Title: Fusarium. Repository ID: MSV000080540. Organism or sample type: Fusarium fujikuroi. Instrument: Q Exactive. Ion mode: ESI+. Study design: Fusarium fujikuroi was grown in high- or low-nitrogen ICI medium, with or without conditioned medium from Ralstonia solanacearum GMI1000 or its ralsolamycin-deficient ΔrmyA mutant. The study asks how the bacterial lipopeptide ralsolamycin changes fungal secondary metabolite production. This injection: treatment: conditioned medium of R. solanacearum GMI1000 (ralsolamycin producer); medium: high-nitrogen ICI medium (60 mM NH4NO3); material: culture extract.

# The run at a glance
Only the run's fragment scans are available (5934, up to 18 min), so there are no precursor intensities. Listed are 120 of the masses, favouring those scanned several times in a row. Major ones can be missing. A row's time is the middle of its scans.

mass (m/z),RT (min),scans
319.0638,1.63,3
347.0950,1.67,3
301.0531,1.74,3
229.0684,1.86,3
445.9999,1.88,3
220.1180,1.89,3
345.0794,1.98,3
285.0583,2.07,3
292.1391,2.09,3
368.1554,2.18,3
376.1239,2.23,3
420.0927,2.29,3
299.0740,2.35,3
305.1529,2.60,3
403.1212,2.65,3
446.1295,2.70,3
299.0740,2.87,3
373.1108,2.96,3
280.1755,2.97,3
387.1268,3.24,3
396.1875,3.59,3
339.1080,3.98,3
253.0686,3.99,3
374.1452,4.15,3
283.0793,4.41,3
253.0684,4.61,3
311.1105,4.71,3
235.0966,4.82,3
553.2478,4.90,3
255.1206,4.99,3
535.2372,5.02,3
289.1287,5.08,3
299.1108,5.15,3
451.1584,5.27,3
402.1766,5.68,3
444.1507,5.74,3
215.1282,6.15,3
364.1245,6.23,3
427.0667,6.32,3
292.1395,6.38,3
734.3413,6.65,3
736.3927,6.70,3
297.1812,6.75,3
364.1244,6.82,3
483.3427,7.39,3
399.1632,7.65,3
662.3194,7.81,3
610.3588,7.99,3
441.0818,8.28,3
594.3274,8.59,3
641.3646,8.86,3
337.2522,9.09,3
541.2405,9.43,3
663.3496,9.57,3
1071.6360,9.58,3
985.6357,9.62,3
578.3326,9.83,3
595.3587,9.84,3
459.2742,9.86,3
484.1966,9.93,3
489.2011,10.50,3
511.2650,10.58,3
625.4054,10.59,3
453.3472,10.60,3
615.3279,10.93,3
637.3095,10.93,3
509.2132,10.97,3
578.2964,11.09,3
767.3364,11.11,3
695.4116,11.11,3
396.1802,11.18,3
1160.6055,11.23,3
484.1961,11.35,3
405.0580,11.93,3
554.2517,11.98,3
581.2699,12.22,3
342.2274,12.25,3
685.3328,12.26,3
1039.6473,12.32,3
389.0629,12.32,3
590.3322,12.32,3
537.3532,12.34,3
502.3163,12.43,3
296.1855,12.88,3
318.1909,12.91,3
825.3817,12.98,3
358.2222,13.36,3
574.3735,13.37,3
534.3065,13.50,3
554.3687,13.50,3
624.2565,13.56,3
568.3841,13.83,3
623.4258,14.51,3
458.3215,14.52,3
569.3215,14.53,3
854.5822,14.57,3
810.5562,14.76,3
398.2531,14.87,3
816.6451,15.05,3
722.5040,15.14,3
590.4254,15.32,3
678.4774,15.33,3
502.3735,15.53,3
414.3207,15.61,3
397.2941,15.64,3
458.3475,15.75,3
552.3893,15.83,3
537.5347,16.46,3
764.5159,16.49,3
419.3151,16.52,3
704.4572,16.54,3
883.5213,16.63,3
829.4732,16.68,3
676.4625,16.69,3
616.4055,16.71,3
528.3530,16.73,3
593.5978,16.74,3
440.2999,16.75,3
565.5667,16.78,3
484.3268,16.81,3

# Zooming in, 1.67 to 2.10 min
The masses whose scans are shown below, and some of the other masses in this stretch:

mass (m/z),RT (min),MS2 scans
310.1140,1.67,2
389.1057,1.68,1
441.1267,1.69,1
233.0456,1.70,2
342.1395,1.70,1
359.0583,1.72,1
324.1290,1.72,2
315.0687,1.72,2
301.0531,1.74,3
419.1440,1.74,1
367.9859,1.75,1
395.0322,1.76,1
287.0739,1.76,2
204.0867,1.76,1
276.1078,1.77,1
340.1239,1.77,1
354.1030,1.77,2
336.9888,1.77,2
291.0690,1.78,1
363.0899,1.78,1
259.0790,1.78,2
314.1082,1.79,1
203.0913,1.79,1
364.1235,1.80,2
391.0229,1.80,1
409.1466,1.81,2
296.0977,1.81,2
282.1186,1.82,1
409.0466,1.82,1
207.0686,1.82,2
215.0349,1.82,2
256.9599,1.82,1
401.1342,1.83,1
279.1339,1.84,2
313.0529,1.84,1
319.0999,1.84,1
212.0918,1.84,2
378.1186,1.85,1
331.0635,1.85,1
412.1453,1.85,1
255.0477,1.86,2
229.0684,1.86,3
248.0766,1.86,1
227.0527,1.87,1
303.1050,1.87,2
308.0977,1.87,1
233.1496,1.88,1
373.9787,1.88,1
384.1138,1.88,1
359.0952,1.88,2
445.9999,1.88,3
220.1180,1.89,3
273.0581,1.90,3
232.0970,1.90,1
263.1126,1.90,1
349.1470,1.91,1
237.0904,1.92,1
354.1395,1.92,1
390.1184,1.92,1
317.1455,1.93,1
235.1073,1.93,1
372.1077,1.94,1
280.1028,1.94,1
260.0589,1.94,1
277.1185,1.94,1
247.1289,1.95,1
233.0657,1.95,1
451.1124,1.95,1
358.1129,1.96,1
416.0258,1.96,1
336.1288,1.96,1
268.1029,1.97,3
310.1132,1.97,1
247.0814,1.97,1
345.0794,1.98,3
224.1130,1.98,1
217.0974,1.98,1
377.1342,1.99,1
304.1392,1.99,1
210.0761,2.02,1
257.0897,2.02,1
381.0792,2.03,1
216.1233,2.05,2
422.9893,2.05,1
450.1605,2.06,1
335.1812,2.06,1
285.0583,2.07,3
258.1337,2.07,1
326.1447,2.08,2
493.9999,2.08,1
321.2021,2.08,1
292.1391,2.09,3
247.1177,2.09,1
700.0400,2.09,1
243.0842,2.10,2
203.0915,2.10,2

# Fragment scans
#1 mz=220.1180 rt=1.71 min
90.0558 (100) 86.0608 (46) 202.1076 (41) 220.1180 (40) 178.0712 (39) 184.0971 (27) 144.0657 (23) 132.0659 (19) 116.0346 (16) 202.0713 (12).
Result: Composition C9H18NO5+; not identified further. Estimated probability 1.00.
Peak formulas, by exact mass:
  m/z 86.0608 C4H8NO+
  m/z 90.0558 C3H8NO2+
  m/z 116.0346 C4H6NO3+
  m/z 132.0659 C5H10NO3+
  m/z 144.0657 C6H10NO3+
  m/z 178.0712 C6H12NO5+
  m/z 184.0971 C9H14NO3+
  m/z 202.1076 C9H16NO4+
  m/z 220.1180 C9H18NO5+ precursor

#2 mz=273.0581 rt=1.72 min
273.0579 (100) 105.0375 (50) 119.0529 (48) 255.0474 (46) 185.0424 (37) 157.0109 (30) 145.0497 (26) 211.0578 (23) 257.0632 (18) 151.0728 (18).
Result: C9H14NaO8+; most likely C9H14O8 as [M+Na]+. No structure assigned. Estimated probability 0.93.
Peak formulas, by exact mass:
  m/z 145.0497 C6H9O4+
  m/z 151.0728 C7H12NaO2+
  m/z 157.0109 C4H6NaO5+
  m/z 185.0424 C6H10NaO5+
  m/z 211.0578 C8H12NaO5+
  m/z 255.0474 C9H12NaO7+
  m/z 273.0579 C9H14NaO8+ precursor

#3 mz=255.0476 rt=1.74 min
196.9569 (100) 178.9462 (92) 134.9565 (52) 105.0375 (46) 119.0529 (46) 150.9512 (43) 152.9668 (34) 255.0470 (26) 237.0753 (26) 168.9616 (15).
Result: Tentative composition C9H12NaO7+. Another ion of the same compound would help confirm this. Much of the strong signal is not assigned to this ion.

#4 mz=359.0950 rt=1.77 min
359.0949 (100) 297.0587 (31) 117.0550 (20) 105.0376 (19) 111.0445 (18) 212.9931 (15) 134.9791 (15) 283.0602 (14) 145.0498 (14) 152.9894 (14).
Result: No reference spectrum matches. Formula: undetermined. By mass alone: 117.0550 C5H9O3+, 111.0445 C6H7O2+.

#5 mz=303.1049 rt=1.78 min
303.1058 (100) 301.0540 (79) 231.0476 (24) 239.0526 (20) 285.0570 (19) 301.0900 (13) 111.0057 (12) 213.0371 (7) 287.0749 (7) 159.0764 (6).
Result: Tentative composition C11H20NaO8+. This scan alone may not settle the call.

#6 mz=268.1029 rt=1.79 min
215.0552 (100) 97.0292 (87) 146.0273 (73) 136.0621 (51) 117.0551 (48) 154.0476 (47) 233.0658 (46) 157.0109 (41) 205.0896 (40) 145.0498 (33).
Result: Appears at about the same time as scan 2, and together they fit one molecule, C9H14O8, as [M+Na]+ there and [M+NH4]+ here. The ion is then C9H18NO8+.
Peak formulas, by exact mass:
  m/z 97.0292 C5H5O2+
  m/z 117.0551 C5H9O3+
  m/z 145.0498 C6H9O4+
  m/z 215.0552 C9H11O6+
  m/z 233.0658 C9H13O7+

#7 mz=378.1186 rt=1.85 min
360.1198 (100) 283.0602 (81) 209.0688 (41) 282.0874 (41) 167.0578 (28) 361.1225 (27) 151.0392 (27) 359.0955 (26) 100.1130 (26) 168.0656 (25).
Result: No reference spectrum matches. Formula: undetermined. By mass alone: 100.1130 C6H14N+.

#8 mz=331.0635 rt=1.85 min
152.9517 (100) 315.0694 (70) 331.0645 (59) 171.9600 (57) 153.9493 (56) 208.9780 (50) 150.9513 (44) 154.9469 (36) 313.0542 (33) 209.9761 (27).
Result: Tentative composition C11H16NaO10+. Another ion of the same compound would help confirm this.

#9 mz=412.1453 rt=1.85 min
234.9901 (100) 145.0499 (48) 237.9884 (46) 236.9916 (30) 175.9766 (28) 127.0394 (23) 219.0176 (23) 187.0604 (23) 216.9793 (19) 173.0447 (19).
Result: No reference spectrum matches. Formula: undetermined. By mass alone: 127.0394 C6H7O3+.

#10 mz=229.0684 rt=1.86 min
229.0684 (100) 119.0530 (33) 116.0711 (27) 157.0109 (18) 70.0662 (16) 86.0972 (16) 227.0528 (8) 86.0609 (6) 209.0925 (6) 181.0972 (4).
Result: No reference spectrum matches. Formula: undetermined.

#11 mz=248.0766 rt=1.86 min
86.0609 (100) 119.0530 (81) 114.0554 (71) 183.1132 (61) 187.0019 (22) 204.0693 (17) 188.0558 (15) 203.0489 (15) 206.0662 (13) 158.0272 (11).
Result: Tentative composition C9H14NO7+. Much of the strong signal is not assigned to this ion.

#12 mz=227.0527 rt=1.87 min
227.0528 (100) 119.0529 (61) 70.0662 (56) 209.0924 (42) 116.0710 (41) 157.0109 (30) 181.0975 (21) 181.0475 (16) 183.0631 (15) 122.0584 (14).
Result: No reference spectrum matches. Formula: undetermined. Neutral losses: CO2 to 183.0631, CH2O2 to 181.0475.

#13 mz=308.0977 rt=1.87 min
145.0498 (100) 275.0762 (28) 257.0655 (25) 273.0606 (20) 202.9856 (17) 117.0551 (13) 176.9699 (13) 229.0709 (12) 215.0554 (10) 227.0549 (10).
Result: Tentative composition C11H18NO9+. Estimated probability 0.77.
Peak formulas, by exact mass:
  m/z 117.0551 C5H9O3+
  m/z 145.0498 C6H9O4+
  m/z 215.0554 C9H11O6+
  m/z 227.0549 C10H11O6+
  m/z 229.0709 C10H13O6+
  m/z 273.0606 C11H13O8+

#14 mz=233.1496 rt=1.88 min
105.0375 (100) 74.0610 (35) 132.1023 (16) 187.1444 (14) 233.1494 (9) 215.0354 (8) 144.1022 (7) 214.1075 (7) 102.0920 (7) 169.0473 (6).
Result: C10H21N2O4+; most likely C10H20N2O4 as [M+H]+. No structure assigned. Much of the strong signal is not assigned to this ion.

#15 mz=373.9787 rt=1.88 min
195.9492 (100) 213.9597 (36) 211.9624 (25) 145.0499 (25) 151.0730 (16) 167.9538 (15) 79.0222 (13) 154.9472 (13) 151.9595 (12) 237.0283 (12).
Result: Reads as inorganic or metal-containing ion. Estimated probability 0.80.

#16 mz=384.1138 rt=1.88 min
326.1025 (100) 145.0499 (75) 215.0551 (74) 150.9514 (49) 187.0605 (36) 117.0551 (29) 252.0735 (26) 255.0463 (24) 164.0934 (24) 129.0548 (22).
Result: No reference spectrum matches. Formula: undetermined. Neutral losses: C5H8O4 to 252.0735. By mass alone: 164.0934 C7H10N5+, 129.0548 C6H9O3+, 117.0551 C5H9O3+.

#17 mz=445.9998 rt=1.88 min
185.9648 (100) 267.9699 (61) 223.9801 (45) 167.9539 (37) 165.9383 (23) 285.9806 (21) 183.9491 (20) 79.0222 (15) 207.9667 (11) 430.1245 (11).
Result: Reads as inorganic or metal-containing ion. Estimated probability 0.80.

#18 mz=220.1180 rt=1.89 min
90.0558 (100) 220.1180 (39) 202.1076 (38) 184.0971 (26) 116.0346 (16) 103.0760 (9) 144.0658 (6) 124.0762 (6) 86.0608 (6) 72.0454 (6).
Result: C9H17NO5, seen as [M+H]+. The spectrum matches pantothenic acid, CC(C)(CO)C(O)C(=O)NCCC(=O)O (MSI level 2). Belongs to Organic oxygen compounds > Organooxygen compounds.
Peak formulas, by exact mass:
  m/z 72.0454 C3H6NO+
  m/z 90.0558 C3H8NO2+
  m/z 103.0760 C5H11O2+ (*C(O)C(C)(C)CO)
  m/z 116.0346 C4H6NO3+ (*C(=O)NCCC(=O)O)
  m/z 124.0762 C7H10NO+
  m/z 184.0971 C9H14NO3+
  m/z 202.1076 C9H16NO4+
  m/z 220.1180 C9H18NO5+ precursor

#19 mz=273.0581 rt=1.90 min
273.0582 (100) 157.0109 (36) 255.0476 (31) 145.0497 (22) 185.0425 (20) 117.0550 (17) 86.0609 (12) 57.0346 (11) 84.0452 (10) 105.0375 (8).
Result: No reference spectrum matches. Formula: undetermined. Neutral losses: H2O to 255.0476. By mass alone: 117.0550 C5H9O3+.

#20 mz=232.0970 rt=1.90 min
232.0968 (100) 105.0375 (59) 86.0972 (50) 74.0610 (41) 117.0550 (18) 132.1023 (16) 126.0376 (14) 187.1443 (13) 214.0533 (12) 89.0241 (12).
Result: Tentative composition C13H14NO3+. Another ion of the same compound would help confirm this.

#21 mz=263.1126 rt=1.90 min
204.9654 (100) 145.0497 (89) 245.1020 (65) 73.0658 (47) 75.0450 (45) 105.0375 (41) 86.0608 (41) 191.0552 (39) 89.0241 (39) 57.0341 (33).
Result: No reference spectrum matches. Formula: undetermined. Neutral losses: H2O to 245.1020. By mass alone: 89.0241 C3H5O3+, 86.0608 C4H8NO+, 75.0450 C3H7O2+, 73.0658 C4H9O+, 57.0341 C3H5O+.

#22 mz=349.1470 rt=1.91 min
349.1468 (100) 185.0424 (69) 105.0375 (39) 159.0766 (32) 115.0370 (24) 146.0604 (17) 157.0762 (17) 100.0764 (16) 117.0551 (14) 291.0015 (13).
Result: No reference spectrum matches. Formula: undetermined. By mass alone: 159.0766 C6H11N2O3+, 157.0762 C10H9N2+, 117.0551 C5H9O3+, 100.0764 C5H10NO+.

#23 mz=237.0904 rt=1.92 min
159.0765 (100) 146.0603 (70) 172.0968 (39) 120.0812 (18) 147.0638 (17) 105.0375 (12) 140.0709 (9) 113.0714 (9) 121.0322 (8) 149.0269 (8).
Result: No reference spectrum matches. Formula: undetermined. By mass alone: 159.0765 C6H11N2O3+, 120.0812 C8H10N+, 113.0714 C5H9N2O+.

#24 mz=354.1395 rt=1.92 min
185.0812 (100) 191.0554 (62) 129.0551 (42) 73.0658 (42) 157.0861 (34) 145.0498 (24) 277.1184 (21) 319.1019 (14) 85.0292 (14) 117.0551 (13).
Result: C13H24NO10+; most likely C13H20O10 as [M+NH4]+. No structure assigned. Estimated probability 0.76.
Peak formulas, by exact mass:
  m/z 73.0658 C4H9O+
  m/z 85.0292 C4H5O2+
  m/z 117.0551 C5H9O3+
  m/z 129.0551 C6H9O3+
  m/z 145.0498 C6H9O4+
  m/z 157.0861 C8H13O3+
  m/z 185.0812 C9H13O4+
  m/z 191.0554 C7H11O6+

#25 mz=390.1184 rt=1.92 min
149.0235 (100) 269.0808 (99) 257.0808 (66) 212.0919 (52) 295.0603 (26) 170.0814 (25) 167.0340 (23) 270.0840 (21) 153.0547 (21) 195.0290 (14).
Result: Tentative composition C19H20NO8+. Estimated probability 0.63.
Peak formulas, by exact mass:
  m/z 149.0235 C8H5O3+
  m/z 153.0547 C8H9O3+
  m/z 167.0340 C8H7O4+
  m/z 170.0814 C8H12NO3+
  m/z 195.0290 C9H7O5+
  m/z 212.0919 C10H14NO4+
  m/z 257.0808 C15H13O4+
  m/z 269.0808 C16H13O4+
  m/z 295.0603 C17H11O5+

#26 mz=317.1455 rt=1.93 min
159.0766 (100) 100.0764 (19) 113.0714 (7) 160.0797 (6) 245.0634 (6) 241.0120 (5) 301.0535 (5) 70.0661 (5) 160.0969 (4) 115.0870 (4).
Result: Tentative composition C12H21N4O6+. Estimated probability 0.77.
Peak formulas, by exact mass:
  m/z 70.0661 C4H8N+
  m/z 100.0764 C5H10NO+
  m/z 113.0714 C5H9N2O+
  m/z 159.0766 C6H11N2O3+
  m/z 160.0969 C7H14NO3+

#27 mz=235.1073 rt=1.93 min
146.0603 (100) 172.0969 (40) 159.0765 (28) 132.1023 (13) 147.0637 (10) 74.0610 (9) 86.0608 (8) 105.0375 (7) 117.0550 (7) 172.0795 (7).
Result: C12H15N2O3+; most likely C12H14N2O3 as [M+H]+. No structure assigned. Estimated probability 0.87.
Peak formulas, by exact mass:
  m/z 74.0610 C3H8NO+
  m/z 86.0608 C4H8NO+
  m/z 117.0550 C5H9O3+
  m/z 146.0603 C9H8NO+
  m/z 159.0765 C6H11N2O3+
Candidates for C12H14N2O3 [M+H]+, with the chance of each:
  NCCOC(=O)Cc1c[nH]c2ccc(O)cc12 (in silico): 0.13
  2-amino-4-(5-hydroxy-1H-indol-3-yl)butanoic acid, NC(CCc1c[nH]c2ccc(O)cc12)C(=O)O: 0.10
  O=C(Cc1c[nH]c2ccc(O)cc12)NCCO (in silico): 0.03
  not listed: 0.74

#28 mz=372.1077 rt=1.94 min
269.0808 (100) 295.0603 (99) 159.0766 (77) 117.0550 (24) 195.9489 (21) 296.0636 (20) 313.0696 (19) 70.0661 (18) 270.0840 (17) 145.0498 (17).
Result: Tentative composition C19H18NO7+. Estimated probability 0.60.
Peak formulas, by exact mass:
  m/z 70.0661 C4H8N+
  m/z 117.0550 C5H9O3+
  m/z 145.0498 C6H9O4+
  m/z 269.0808 C16H13O4+
  m/z 295.0603 C17H11O5+

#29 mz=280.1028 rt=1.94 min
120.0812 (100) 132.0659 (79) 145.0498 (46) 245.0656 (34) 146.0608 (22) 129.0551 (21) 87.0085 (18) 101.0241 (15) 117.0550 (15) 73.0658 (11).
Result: Tentative composition C10H18NO8+. Estimated probability 0.55.
Peak formulas, by exact mass:
  m/z 73.0658 C4H9O+
  m/z 87.0085 C3H3O3+
  m/z 101.0241 C4H5O3+
  m/z 117.0550 C5H9O3+
  m/z 120.0812 C8H10N+
  m/z 129.0551 C6H9O3+
  m/z 132.0659 C5H10NO3+
  m/z 145.0498 C6H9O4+
  m/z 146.0608 C9H8NO+
  m/z 245.0656 C10H13O7+

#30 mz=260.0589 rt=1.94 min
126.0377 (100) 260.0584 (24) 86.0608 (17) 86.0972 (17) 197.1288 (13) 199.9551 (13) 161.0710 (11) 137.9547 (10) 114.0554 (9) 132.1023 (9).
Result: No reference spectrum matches. Tentative formulas, best first: C10H14NO5S+ 0.46. By mass alone: 114.0554 C5H8NO2+, 86.0972 C5H12N+, 86.0608 C4H8NO+.

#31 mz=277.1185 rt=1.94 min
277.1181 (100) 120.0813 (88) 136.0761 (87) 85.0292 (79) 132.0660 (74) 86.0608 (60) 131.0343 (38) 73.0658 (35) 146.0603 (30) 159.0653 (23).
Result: Composition C14H17N2O4+; not identified further. Estimated probability 0.96. Likely class: Carboxylic acids and derivatives.
Peak formulas, by exact mass:
  m/z 73.0658 C4H9O+
  m/z 85.0292 C4H5O2+
  m/z 86.0608 C4H8NO+
  m/z 120.0813 C8H10N+
  m/z 131.0343 C5H7O4+
  m/z 132.0660 C5H10NO3+
  m/z 136.0761 C8H10NO+
  m/z 146.0603 C9H8NO+
  m/z 159.0653 C7H11O4+
  m/z 277.1181 C14H17N2O4+ precursor

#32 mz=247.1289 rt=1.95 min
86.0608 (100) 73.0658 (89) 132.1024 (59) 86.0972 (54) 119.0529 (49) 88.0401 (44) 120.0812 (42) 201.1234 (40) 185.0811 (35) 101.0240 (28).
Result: [M+H]+ of C10H18N2O5; a weak lead is aspartylleucine, CC(C)CC(NC(=O)C(N)CC(=O)O)C(=O)O or something close to it. Estimated probability 0.51. Likely class: Carboxylic acids and derivatives.
Peak formulas, by exact mass:
  m/z 73.0658 C4H9O+
  m/z 86.0608 C4H8NO+
  m/z 86.0972 C5H12N+
  m/z 88.0401 C3H6NO2+
  m/z 101.0240 C4H5O3+
  m/z 120.0812 C8H10N+
  m/z 132.1024 C6H14NO2+
  m/z 185.0811 C9H13O4+
  m/z 201.1234 C9H17N2O3+
Candidates for C10H18N2O5 [M+H]+, with the chance of each:
  aspartylleucine, CC(C)CC(NC(=O)C(N)CC(=O)O)C(=O)O: 0.20
  Asp-Ile, CCC(C)C(NC(=O)C(N)CC(=O)O)C(=O)O: 0.18
  not listed: 0.62

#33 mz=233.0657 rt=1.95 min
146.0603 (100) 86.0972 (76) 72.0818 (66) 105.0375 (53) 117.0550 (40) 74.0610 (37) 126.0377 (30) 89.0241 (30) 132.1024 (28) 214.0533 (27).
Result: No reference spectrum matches. Formula: undetermined. By mass alone: 117.0550 C5H9O3+, 89.0241 C3H5O3+.

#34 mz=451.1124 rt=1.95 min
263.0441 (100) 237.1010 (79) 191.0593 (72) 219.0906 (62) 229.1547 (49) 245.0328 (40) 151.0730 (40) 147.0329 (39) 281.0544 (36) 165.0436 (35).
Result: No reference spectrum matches. Formula: undetermined.

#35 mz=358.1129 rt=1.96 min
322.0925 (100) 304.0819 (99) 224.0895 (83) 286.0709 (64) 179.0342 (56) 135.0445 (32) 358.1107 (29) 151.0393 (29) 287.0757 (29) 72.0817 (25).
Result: C15H20NO9+; most likely C15H19NO9 as [M+H]+. No structure assigned. Estimated probability 0.77.
Peak formulas, by exact mass:
  m/z 72.0817 C4H10N+
  m/z 135.0445 C8H7O2+
  m/z 151.0393 C8H7O3+
  m/z 179.0342 C9H7O4+
  m/z 286.0709 C15H12NO5+
  m/z 304.0819 C15H14NO6+
  m/z 322.0925 C15H16NO7+
  m/z 358.1107 C15H20NO9+ precursor

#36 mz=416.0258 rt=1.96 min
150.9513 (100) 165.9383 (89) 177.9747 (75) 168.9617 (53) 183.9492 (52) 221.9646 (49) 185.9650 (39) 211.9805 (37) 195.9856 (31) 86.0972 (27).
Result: Reads as inorganic or metal-containing ion. Estimated probability 0.80.

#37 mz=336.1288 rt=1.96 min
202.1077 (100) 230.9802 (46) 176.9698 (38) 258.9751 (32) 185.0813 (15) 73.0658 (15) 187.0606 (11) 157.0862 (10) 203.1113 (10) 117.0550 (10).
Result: Tentative composition C13H22NO9+. Estimated probability 0.65.
Peak formulas, by exact mass:
  m/z 73.0658 C4H9O+
  m/z 117.0550 C5H9O3+
  m/z 157.0862 C8H13O3+
  m/z 185.0813 C9H13O4+
  m/z 187.0606 C8H11O5+
  m/z 202.1077 C9H16NO4+

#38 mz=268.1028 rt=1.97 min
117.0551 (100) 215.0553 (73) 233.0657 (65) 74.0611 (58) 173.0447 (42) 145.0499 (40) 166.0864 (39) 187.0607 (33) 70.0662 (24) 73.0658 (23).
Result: This mass peaks at the same time as that of scan 2, and together they fit one molecule, C9H14O8, as [M+Na]+ there and [M+NH4]+ here. The ion is then C9H18NO8+.
Peak formulas, by exact mass:
  m/z 73.0658 C4H9O+
  m/z 117.0551 C5H9O3+
  m/z 145.0499 C6H9O4+
  m/z 173.0447 C7H9O5+
  m/z 187.0607 C8H11O5+
  m/z 215.0553 C9H11O6+
  m/z 233.0657 C9H13O7+

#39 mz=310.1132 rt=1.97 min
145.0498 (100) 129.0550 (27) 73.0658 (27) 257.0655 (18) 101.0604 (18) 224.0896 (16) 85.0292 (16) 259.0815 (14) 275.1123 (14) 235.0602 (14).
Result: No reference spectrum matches. Formula: undetermined. By mass alone: 129.0550 C6H9O3+, 101.0604 C5H9O2+, 85.0292 C4H5O2+.

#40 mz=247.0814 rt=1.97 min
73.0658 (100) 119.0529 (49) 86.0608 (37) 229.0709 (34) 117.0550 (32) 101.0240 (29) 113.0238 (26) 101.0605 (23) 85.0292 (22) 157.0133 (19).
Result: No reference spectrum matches. Formula: undetermined. Neutral losses: H2O to 229.0709, C6H10O4 to 101.0240, C6H10O5 to 85.0292. By mass alone: 117.0550 C5H9O3+, 113.0238 C5H5O3+, 101.0605 C5H9O2+, 101.0240 C4H5O3+, 86.0608 C4H8NO+, 85.0292 C4H5O2+.

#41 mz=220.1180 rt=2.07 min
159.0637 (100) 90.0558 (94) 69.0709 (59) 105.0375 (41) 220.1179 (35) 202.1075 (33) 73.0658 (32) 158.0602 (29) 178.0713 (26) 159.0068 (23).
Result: Composition C9H18NO5+; not identified further. Estimated probability 0.96.
Peak formulas, by exact mass:
  m/z 69.0709 C5H9+
  m/z 73.0658 C4H9O+
  m/z 90.0558 C3H8NO2+
  m/z 178.0713 C6H12NO5+
  m/z 202.1075 C9H16NO4+
  m/z 220.1179 C9H18NO5+ precursor

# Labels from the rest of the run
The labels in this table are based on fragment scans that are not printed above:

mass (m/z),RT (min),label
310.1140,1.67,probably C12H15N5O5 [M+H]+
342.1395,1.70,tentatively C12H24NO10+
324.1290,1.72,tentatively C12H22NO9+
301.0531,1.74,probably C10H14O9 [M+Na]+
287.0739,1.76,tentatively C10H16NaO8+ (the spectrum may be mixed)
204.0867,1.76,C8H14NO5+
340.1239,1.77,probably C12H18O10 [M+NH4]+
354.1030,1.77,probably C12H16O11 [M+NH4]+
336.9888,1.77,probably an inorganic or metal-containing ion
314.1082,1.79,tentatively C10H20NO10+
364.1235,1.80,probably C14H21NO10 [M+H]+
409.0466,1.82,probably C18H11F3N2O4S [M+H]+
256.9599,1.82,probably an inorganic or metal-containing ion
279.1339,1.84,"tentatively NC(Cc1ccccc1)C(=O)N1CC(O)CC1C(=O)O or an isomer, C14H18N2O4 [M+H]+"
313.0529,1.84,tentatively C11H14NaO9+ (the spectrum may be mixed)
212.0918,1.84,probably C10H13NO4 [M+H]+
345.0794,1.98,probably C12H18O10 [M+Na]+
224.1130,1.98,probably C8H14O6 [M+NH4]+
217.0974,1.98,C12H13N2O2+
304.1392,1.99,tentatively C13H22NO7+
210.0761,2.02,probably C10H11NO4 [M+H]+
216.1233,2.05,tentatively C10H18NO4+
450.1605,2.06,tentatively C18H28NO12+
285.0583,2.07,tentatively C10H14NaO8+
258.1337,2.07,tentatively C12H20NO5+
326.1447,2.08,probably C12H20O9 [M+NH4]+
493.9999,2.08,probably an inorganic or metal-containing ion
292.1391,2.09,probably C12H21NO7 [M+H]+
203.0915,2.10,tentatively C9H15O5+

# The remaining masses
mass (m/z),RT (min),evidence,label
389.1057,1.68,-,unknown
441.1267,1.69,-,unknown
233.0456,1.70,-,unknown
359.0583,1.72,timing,probably [M+Na]+ of the molecule that gives 354.1030 (C12H16O11)
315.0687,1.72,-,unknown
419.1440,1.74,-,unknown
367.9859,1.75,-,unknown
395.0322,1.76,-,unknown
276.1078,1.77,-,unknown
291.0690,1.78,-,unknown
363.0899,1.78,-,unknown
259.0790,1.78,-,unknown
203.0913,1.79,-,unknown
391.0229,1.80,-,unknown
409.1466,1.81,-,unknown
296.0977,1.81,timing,probably [M+NH4]+ of the molecule that gives 301.0531 (C10H14O9)
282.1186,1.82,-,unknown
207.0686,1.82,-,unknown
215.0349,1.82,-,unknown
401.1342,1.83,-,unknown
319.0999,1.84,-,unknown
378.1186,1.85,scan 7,unknown
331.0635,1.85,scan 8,tentatively C11H16NaO10+
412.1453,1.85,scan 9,unknown
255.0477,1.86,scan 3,tentatively C9H12NaO7+ (the spectrum may be mixed)
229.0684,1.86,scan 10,unknown
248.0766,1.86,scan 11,tentatively C9H14NO7+ (the spectrum may be mixed)
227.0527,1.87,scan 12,unknown
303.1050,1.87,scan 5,tentatively C11H20NaO8+
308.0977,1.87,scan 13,tentatively C11H18NO9+
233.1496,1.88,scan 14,probably C10H20N2O4 [M+H]+ (the spectrum may be mixed)
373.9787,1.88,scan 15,probably an inorganic or metal-containing ion
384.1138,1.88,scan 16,unknown
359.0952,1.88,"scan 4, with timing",probably [M+Na]+ of the molecule that gives 354.1395 (C13H20O10)
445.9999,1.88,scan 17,probably an inorganic or metal-containing ion
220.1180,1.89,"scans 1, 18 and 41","putatively pantothenic acid, C9H17NO5 [M+H]+"
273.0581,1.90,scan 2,probably C9H14O8 [M+Na]+
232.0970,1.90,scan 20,tentatively C13H14NO3+
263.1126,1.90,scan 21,unknown
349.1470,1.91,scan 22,unknown
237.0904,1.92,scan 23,unknown
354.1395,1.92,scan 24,probably C13H20O10 [M+NH4]+
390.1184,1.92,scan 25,tentatively C19H20NO8+
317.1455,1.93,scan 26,tentatively C12H21N4O6+
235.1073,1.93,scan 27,probably C12H14N2O3 [M+H]+
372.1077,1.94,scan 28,tentatively C19H18NO7+
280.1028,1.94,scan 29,tentatively C10H18NO8+
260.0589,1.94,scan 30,unknown
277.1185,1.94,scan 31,C14H17N2O4+
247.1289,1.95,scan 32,"tentatively aspartylleucine or an isomer, C10H18N2O5 [M+H]+"
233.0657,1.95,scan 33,unknown
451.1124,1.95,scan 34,unknown
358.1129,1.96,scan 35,probably C15H19NO9 [M+H]+
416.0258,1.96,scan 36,probably an inorganic or metal-containing ion
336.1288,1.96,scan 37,tentatively C13H22NO9+
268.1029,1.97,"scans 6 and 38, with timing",probably [M+NH4]+ of the molecule that gives 273.0581 (C9H14O8)
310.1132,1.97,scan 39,unknown
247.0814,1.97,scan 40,unknown
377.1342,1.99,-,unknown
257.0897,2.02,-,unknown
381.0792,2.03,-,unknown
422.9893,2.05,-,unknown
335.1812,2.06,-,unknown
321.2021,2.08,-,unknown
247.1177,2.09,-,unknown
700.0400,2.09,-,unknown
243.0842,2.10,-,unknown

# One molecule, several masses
- At 1.74 min, 2 masses probably come from one molecule, C10H14O9: 301.0531 [M+Na]+ and 296.0977 [M+NH4]+.
- At 1.77 min, 2 masses probably come from one molecule, C12H16O11: 354.1030 [M+NH4]+ and 359.0583 [M+Na]+.
- At 1.90 min, 2 masses probably come from one molecule, C9H14O8: 273.0581 [M+Na]+ and 268.1029 [M+NH4]+.
- At 1.92 min, 2 masses probably come from one molecule, C13H20O10: 354.1395 [M+NH4]+ and 359.0952 [M+Na]+.